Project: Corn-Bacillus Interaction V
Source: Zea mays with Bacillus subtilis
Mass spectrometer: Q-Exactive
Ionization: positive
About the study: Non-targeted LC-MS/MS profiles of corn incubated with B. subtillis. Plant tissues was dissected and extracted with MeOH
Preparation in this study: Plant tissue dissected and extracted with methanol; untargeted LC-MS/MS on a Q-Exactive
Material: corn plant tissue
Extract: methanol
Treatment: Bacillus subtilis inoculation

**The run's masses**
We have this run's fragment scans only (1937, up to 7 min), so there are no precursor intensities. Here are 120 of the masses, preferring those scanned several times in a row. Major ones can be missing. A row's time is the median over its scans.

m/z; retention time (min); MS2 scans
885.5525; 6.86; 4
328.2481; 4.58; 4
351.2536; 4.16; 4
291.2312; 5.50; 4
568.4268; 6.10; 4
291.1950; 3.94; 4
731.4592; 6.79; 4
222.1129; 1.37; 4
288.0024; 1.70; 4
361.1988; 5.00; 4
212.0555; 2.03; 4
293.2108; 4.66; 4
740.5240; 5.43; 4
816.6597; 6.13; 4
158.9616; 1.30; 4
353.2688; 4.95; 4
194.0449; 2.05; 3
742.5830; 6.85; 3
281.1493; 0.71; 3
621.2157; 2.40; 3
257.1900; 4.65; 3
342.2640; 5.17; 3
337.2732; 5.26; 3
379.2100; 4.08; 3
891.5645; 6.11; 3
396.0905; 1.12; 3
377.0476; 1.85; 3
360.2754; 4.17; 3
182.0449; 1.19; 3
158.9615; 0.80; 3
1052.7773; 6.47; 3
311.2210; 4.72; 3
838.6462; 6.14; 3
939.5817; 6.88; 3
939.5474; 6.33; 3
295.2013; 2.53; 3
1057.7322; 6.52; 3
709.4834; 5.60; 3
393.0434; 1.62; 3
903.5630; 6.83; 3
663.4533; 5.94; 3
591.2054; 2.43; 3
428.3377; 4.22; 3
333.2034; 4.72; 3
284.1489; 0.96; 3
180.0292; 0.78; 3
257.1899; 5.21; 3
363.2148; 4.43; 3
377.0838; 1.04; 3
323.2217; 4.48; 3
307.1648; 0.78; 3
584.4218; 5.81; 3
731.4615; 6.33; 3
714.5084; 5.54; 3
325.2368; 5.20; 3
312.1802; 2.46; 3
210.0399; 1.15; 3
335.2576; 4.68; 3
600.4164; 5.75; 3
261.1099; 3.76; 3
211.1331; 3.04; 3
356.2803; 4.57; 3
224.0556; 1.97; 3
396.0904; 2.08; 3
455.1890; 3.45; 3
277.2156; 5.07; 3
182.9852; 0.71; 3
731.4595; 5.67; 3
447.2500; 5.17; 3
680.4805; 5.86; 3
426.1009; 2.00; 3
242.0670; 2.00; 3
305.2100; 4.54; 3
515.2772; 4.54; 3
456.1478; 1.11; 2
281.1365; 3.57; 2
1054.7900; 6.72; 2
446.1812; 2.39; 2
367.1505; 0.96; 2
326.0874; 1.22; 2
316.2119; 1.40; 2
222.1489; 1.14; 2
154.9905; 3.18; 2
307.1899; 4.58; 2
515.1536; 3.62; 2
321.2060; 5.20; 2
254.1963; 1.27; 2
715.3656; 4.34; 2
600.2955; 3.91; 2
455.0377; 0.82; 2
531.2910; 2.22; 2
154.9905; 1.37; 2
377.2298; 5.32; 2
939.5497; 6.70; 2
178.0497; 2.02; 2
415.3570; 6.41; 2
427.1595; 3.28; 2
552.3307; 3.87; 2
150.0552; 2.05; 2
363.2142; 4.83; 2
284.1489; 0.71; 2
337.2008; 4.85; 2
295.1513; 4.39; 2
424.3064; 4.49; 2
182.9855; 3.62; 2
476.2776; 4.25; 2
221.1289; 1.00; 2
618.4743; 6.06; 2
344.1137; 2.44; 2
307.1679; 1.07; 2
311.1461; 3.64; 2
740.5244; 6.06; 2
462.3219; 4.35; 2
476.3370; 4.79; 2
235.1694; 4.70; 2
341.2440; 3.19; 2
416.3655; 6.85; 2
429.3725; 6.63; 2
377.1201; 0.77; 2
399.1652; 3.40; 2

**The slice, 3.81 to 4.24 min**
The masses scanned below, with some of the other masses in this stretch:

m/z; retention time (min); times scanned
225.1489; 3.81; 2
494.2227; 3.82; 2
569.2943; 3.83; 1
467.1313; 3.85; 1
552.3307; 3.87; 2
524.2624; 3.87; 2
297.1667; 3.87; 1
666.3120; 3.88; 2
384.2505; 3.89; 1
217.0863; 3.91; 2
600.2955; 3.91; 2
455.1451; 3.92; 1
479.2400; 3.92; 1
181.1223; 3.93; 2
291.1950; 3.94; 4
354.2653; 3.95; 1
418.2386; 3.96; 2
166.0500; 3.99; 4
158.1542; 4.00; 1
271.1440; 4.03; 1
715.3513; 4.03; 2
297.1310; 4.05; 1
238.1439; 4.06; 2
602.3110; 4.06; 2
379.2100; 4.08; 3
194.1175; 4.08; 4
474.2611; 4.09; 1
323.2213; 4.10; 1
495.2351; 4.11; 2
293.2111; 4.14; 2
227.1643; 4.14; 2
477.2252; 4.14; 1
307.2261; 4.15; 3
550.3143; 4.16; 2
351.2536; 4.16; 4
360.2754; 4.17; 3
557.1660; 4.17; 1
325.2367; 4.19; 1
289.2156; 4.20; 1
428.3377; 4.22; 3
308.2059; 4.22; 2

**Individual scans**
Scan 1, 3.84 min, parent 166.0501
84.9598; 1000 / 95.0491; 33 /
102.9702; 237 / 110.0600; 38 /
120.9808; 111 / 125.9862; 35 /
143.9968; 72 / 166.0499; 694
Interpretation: Reads as calcium adduct ion (CaC2H12N3O3+).

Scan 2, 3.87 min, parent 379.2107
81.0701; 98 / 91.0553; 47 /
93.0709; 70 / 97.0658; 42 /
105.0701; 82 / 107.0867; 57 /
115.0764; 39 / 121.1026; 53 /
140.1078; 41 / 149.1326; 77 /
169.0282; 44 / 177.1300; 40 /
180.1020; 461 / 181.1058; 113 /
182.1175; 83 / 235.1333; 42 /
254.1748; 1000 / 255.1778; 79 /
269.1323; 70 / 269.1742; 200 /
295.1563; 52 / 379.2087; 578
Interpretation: Small ions: 149.1326 C11H17+, 107.0867 C8H11+, 105.0701 C8H9+, 93.0709 C7H9+, 81.0701 C6H9+.

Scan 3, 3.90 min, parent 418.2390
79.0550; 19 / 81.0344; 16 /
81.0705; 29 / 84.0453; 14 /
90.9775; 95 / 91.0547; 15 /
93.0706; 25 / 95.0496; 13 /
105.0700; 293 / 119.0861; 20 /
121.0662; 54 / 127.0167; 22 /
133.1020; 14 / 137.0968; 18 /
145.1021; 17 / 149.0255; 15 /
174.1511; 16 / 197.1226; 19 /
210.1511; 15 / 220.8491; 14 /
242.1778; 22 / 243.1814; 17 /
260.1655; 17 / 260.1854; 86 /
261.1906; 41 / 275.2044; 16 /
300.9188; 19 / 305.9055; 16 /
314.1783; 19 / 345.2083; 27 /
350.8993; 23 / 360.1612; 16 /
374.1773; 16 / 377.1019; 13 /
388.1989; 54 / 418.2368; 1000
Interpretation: Tentative composition C27H32NO3+. A better scan would help confirm this.

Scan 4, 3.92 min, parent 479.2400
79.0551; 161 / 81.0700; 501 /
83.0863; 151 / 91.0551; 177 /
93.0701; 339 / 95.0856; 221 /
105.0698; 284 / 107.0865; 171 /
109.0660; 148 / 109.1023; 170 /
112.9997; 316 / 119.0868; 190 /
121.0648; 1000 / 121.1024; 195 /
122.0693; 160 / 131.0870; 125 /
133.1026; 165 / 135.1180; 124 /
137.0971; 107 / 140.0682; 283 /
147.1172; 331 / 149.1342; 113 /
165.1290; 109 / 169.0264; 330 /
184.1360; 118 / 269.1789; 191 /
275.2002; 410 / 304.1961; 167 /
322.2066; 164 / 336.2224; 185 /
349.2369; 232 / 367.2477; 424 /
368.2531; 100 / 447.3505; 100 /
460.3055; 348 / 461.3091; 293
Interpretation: Small ions: 147.1172 C11H15+, 137.0971 C9H13O+, 135.1180 C10H15+, 121.1024 C9H13+, 119.0868 C9H11+, 109.1023 C8H13+, 109.0660 C7H9O+, 107.0865 C8H11+, 105.0698 C8H9+, 95.0856 C7H11+, 93.0701 C7H9+, 91.0551 C7H7+, 83.0863 C6H11+, 81.0700 C6H9+, 79.0551 C6H7+. Possible markers: 91.0551 (benzyl or tropylium).

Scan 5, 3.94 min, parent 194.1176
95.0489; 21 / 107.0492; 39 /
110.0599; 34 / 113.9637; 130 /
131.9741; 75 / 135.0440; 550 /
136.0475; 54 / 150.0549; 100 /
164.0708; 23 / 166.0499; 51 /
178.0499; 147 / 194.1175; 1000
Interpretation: Ion C11H16NO2+, likely [M+H]+ of C11H15NO2; structure open.
Peaks:
194.1175: precursor
164.0708: C9H10NO2+
150.0549: C8H8NO2+
135.0440: C8H7O2+
110.0599: C6H8NO+
107.0492: C7H7O+

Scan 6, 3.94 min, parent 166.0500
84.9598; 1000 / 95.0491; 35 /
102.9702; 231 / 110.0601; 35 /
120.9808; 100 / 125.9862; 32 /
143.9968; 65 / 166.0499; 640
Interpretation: Reads as calcium adduct ion (CaC2H12N3O3+).

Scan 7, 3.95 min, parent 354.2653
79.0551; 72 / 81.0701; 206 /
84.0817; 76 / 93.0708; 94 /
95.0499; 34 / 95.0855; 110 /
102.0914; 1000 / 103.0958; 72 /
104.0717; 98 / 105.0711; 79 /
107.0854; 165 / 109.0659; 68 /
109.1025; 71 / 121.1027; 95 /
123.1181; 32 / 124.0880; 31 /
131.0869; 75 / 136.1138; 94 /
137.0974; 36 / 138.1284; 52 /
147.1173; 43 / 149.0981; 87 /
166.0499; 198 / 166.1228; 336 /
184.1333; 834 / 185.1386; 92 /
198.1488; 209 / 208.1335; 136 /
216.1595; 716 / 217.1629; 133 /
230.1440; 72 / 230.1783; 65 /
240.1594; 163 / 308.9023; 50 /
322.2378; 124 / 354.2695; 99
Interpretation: Level 4: C20H36NO4+.
Peaks:
322.2378: C19H32NO3+
240.1594: C13H22NO3+
216.1595: C11H22NO3+
208.1335: C12H18NO2+
198.1488: C11H20NO2+
184.1333: C10H18NO2+
166.1228: C10H16NO+
166.0499: C8H8NO3+
147.1173: C11H15+
138.1284: C9H16N+
109.0659: C7H9O+
107.0854: C8H11+
105.0711: C8H9+
104.0717: C4H10NO2+
102.0914: C5H12NO+
95.0855: C7H11+
93.0708: C7H9+
84.0817: C5H10N+
81.0701: C6H9+
79.0551: C6H7+

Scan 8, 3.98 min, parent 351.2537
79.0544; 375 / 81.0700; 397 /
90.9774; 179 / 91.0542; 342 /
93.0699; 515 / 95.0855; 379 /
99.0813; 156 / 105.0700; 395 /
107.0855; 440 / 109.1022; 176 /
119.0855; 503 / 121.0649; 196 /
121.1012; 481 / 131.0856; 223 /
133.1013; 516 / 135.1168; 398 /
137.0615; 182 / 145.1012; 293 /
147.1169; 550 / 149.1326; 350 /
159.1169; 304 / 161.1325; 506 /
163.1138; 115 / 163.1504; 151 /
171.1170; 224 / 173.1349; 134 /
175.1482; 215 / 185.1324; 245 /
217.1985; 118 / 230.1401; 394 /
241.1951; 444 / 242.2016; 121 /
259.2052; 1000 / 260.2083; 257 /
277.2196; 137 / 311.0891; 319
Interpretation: Ion C21H35O4+, likely [M+H]+ of C21H34O4; structure open.
Peaks:
259.2052: C18H27O+
242.2016: C18H26+•
241.1951: C18H25+
185.1324: C14H17+
175.1482: C13H19+
171.1170: C13H15+
161.1325: C12H17+
159.1169: C12H15+
149.1326: C11H17+
147.1169: C11H15+
145.1012: C11H13+
135.1168: C10H15+
133.1013: C10H13+
131.0856: C10H11+
121.1012: C9H13+
121.0649: C8H9O+
119.0855: C9H11+
109.1022: C8H13+
107.0855: C8H11+
105.0700: C8H9+
99.0813: C6H11O+
95.0855: C7H11+
93.0699: C7H9+
91.0542: C7H7+
81.0700: C6H9+
79.0544: C6H7+

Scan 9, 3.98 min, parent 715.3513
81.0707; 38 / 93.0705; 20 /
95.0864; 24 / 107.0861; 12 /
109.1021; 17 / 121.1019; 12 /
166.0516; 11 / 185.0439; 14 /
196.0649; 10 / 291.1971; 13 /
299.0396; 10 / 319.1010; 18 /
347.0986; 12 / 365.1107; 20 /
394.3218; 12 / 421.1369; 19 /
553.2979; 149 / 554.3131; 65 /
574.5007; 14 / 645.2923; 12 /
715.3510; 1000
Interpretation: Ion C33H56NaO15+, likely [M+Na]+ of C33H56O15; structure open. A better scan would help confirm this.
Peaks:
715.3510: precursor
553.2979: C27H46NaO10+
421.1369: C17H25O12+
365.1107: C14H21O11+
347.0986: C14H19O10+
291.1971: C18H27O3+
185.0439: C8H9O5+
121.1019: C9H13+
109.1021: C8H13+
107.0861: C8H11+
95.0864: C7H11+
93.0705: C7H9+
81.0707: C6H9+

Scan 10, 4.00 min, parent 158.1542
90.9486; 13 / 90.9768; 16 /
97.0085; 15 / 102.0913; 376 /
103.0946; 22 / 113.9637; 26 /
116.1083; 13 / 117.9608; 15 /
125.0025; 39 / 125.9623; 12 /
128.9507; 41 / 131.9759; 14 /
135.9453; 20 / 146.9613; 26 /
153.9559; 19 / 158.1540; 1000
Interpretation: Ion C9H20NO+, likely [M+H]+ of C9H19NO; structure open.
Peaks:
158.1540: precursor
102.0913: C5H12NO+

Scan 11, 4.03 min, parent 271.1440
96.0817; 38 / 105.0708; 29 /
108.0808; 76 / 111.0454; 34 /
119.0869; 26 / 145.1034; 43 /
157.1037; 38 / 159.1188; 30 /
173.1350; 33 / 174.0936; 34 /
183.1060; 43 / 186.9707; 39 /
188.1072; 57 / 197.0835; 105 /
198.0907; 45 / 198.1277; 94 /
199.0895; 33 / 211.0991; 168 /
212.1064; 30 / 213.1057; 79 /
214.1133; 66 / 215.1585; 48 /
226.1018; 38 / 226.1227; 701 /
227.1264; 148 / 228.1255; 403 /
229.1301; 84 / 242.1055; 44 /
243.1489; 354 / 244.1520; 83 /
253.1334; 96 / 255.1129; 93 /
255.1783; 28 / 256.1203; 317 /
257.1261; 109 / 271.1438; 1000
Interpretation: Ion C16H19N2O2+, likely [M+H]+ of C16H18N2O2; structure open.
Peaks:
271.1438: precursor
256.1203: C15H16N2O2+•
255.1129: C15H15N2O2+
253.1334: C16H17N2O+
243.1489: C15H19N2O+
228.1255: C14H16N2O+•
226.1227: C15H16NO+
212.1064: C14H14NO+
211.0991: C14H13NO+•
198.1277: C14H16N+
198.0907: C13H12NO+
197.0835: C13H11NO+•
188.1072: C12H14NO+
108.0808: C7H10N+
105.0708: C8H9+
96.0817: C6H10N+

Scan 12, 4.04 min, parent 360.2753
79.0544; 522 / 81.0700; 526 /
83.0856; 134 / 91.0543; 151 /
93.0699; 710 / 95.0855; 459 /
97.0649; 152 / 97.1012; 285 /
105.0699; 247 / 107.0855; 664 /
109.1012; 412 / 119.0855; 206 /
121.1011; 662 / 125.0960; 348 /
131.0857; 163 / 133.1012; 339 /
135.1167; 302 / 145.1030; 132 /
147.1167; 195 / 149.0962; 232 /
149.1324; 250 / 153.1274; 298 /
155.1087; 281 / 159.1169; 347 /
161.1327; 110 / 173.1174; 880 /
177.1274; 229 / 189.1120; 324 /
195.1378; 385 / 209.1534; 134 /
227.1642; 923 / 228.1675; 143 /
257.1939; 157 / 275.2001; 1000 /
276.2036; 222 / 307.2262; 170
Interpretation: Ion C19H38NO5+, likely [M+NH4]+ of C19H34O5; structure open.
Peaks:
307.2262: C19H31O3+
275.2001: C18H27O2+
227.1642: C13H23O3+
195.1378: C12H19O2+
189.1120: C9H17O4+
177.1274: C12H17O+
173.1174: C9H17O3+
161.1327: C12H17+
159.1169: C12H15+
153.1274: C10H17O+
149.1324: C11H17+
149.0962: C10H13O+
147.1167: C11H15+
135.1167: C10H15+
133.1012: C10H13+
131.0857: C10H11+
125.0960: C8H13O+
121.1011: C9H13+
119.0855: C9H11+
109.1012: C8H13+
107.0855: C8H11+
105.0699: C8H9+
97.1012: C7H13+
97.0649: C6H9O+
95.0855: C7H11+
93.0699: C7H9+
91.0543: C7H7+
83.0856: C6H11+
81.0700: C6H9+
79.0544: C6H7+

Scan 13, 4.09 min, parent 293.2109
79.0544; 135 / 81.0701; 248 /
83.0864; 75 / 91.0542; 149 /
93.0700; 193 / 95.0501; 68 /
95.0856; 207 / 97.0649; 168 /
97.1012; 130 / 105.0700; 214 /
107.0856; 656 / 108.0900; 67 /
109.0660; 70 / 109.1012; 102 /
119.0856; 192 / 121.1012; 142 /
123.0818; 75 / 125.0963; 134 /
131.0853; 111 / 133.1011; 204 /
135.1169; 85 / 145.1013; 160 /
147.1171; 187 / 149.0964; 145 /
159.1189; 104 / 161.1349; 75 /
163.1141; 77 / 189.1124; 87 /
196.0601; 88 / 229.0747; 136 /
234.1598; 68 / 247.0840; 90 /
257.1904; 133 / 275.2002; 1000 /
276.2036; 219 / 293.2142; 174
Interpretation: Ion formula C18H29O3+; adduct and structure open. Likely class: Fatty Acyls.
Peaks:
293.2142: precursor
275.2002: C18H27O2+
257.1904: C18H25O+
149.0964: C10H13O+
147.1171: C11H15+
145.1013: C11H13+
135.1169: C10H15+
133.1011: C10H13+
131.0853: C10H11+
125.0963: C8H13O+
121.1012: C9H13+
119.0856: C9H11+
109.1012: C8H13+
109.0660: C7H9O+
107.0856: C8H11+
105.0700: C8H9+
97.1012: C7H13+
97.0649: C6H9O+
95.0856: C7H11+
95.0501: C6H7O+
93.0700: C7H9+
91.0542: C7H7+
83.0864: C6H11+
81.0701: C6H9+
79.0544: C6H7+

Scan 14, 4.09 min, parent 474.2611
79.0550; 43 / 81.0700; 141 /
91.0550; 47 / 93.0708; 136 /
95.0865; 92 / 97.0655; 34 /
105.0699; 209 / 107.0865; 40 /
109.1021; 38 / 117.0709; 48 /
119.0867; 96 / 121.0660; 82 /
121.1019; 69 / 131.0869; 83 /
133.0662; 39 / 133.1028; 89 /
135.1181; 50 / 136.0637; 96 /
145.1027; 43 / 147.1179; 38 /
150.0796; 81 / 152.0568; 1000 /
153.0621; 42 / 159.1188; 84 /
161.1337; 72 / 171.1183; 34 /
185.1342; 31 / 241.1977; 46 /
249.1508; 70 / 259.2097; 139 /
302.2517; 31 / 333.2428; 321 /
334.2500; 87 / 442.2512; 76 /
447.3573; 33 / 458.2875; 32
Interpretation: lysophosphatidylethanolamine; LPE 18:4; C23H40NO7P; [M+H]+.
Peaks:
334.2500: C17H37NO3P+
333.2428: C21H33O3+
161.1337: C12H17+
135.1181: C10H15+
121.1019: C9H13+
121.0660: C8H9O+
119.0867: C9H11+
117.0709: C9H9+
105.0699: C8H9+
95.0865: C7H11+
93.0708: C7H9+
91.0550: C7H7+
81.0700: C6H9+
79.0550: C6H7+

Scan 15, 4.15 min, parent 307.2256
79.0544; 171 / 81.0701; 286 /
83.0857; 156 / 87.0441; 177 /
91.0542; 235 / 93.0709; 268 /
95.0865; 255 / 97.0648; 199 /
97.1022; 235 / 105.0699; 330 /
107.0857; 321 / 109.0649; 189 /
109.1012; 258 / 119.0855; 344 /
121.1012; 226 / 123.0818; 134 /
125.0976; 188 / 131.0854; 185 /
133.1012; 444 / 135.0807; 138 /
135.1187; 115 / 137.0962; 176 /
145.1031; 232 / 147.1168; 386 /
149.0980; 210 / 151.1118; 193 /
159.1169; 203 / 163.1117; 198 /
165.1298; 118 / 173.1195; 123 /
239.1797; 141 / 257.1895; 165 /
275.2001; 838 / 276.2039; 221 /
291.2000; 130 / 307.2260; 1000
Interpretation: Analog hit: FA 18:2;O3 | [M+H-2H2O]+ | delta +14.0157 | +CH2. That gives C19H31O3+. Likely change: one more CH2 (methylated form or homolog). The scaffold is a hypothesis.
Peaks:
307.2260: precursor
275.2001: C18H27O2+
257.1895: C18H25O+
239.1797: C18H23+
163.1117: C11H15O+
159.1169: C12H15+
151.1118: C10H15O+
147.1168: C11H15+
137.0962: C9H13O+
135.0807: C9H11O+
133.1012: C10H13+
131.0854: C10H11+
121.1012: C9H13+
119.0855: C9H11+
109.1012: C8H13+
109.0649: C7H9O+
107.0857: C8H11+
105.0699: C8H9+
97.1022: C7H13+
97.0648: C6H9O+
95.0865: C7H11+
93.0709: C7H9+
91.0542: C7H7+
83.0857: C6H11+
81.0701: C6H9+
79.0544: C6H7+

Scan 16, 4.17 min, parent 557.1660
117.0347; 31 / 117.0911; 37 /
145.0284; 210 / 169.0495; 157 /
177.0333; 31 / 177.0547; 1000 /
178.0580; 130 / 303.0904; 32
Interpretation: Ion formula C28H29O12+; adduct and structure open. Likely class: Cinnamic acids and derivatives.
Peaks:
177.0547: C10H9O3+
169.0495: C8H9O4+
145.0284: C9H5O2+

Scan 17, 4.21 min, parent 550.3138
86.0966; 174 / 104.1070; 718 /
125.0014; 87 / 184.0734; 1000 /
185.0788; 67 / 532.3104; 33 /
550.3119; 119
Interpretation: Ion formula C26H49NO9P+; adduct and structure open. Likely class: Glycerophospholipids.
Peaks:
550.3119: precursor
184.0734: C5H15NO4P+
104.1070: C5H14NO+
86.0966: C5H12N+

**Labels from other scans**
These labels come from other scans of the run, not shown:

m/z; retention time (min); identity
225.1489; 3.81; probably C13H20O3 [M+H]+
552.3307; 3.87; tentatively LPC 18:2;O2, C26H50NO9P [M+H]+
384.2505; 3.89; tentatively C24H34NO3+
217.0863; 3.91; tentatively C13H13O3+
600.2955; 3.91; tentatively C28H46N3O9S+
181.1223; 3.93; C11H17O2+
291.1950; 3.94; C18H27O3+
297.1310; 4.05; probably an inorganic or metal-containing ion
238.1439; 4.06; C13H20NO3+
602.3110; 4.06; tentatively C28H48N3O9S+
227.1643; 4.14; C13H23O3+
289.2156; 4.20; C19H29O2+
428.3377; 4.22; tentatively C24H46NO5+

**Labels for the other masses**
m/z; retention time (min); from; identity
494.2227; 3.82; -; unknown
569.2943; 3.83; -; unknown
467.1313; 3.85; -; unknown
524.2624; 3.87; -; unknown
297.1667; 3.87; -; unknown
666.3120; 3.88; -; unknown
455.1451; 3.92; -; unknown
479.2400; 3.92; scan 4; unknown
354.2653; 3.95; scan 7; C20H36NO4+
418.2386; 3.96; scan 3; tentatively C27H32NO3+
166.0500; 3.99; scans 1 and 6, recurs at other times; probably a calcium adduct ion (perhaps background, or a peak's tail)
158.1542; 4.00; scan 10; probably C9H19NO [M+H]+
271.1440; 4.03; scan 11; probably C16H18N2O2 [M+H]+
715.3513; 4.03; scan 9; probably C33H56O15 [M+Na]+
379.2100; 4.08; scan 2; unknown
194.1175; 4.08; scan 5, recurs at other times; probably C11H15NO2 [M+H]+ (perhaps background, or a peak's tail)
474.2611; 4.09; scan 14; LPE 18:4, C23H40NO7P [M+H]+
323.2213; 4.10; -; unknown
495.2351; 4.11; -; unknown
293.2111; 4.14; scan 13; C18H29O3+
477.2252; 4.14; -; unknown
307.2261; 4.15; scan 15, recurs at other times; C19H31O3+ (perhaps background, or a peak's tail)
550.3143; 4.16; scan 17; C26H49NO9P+
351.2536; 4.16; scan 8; probably C21H34O4 [M+H]+
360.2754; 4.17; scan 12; probably C19H34O5 [M+NH4]+
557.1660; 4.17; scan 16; C28H29O12+
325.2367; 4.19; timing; probably [M+H-H2O]+ of the molecule that gives 360.2754 (C19H34O5)
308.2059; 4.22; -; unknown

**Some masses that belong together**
- At 4.17 min, 2 masses probably come from one molecule, C19H34O5: 360.2754 [M+NH4]+ and 325.2367 [M+H-H2O]+.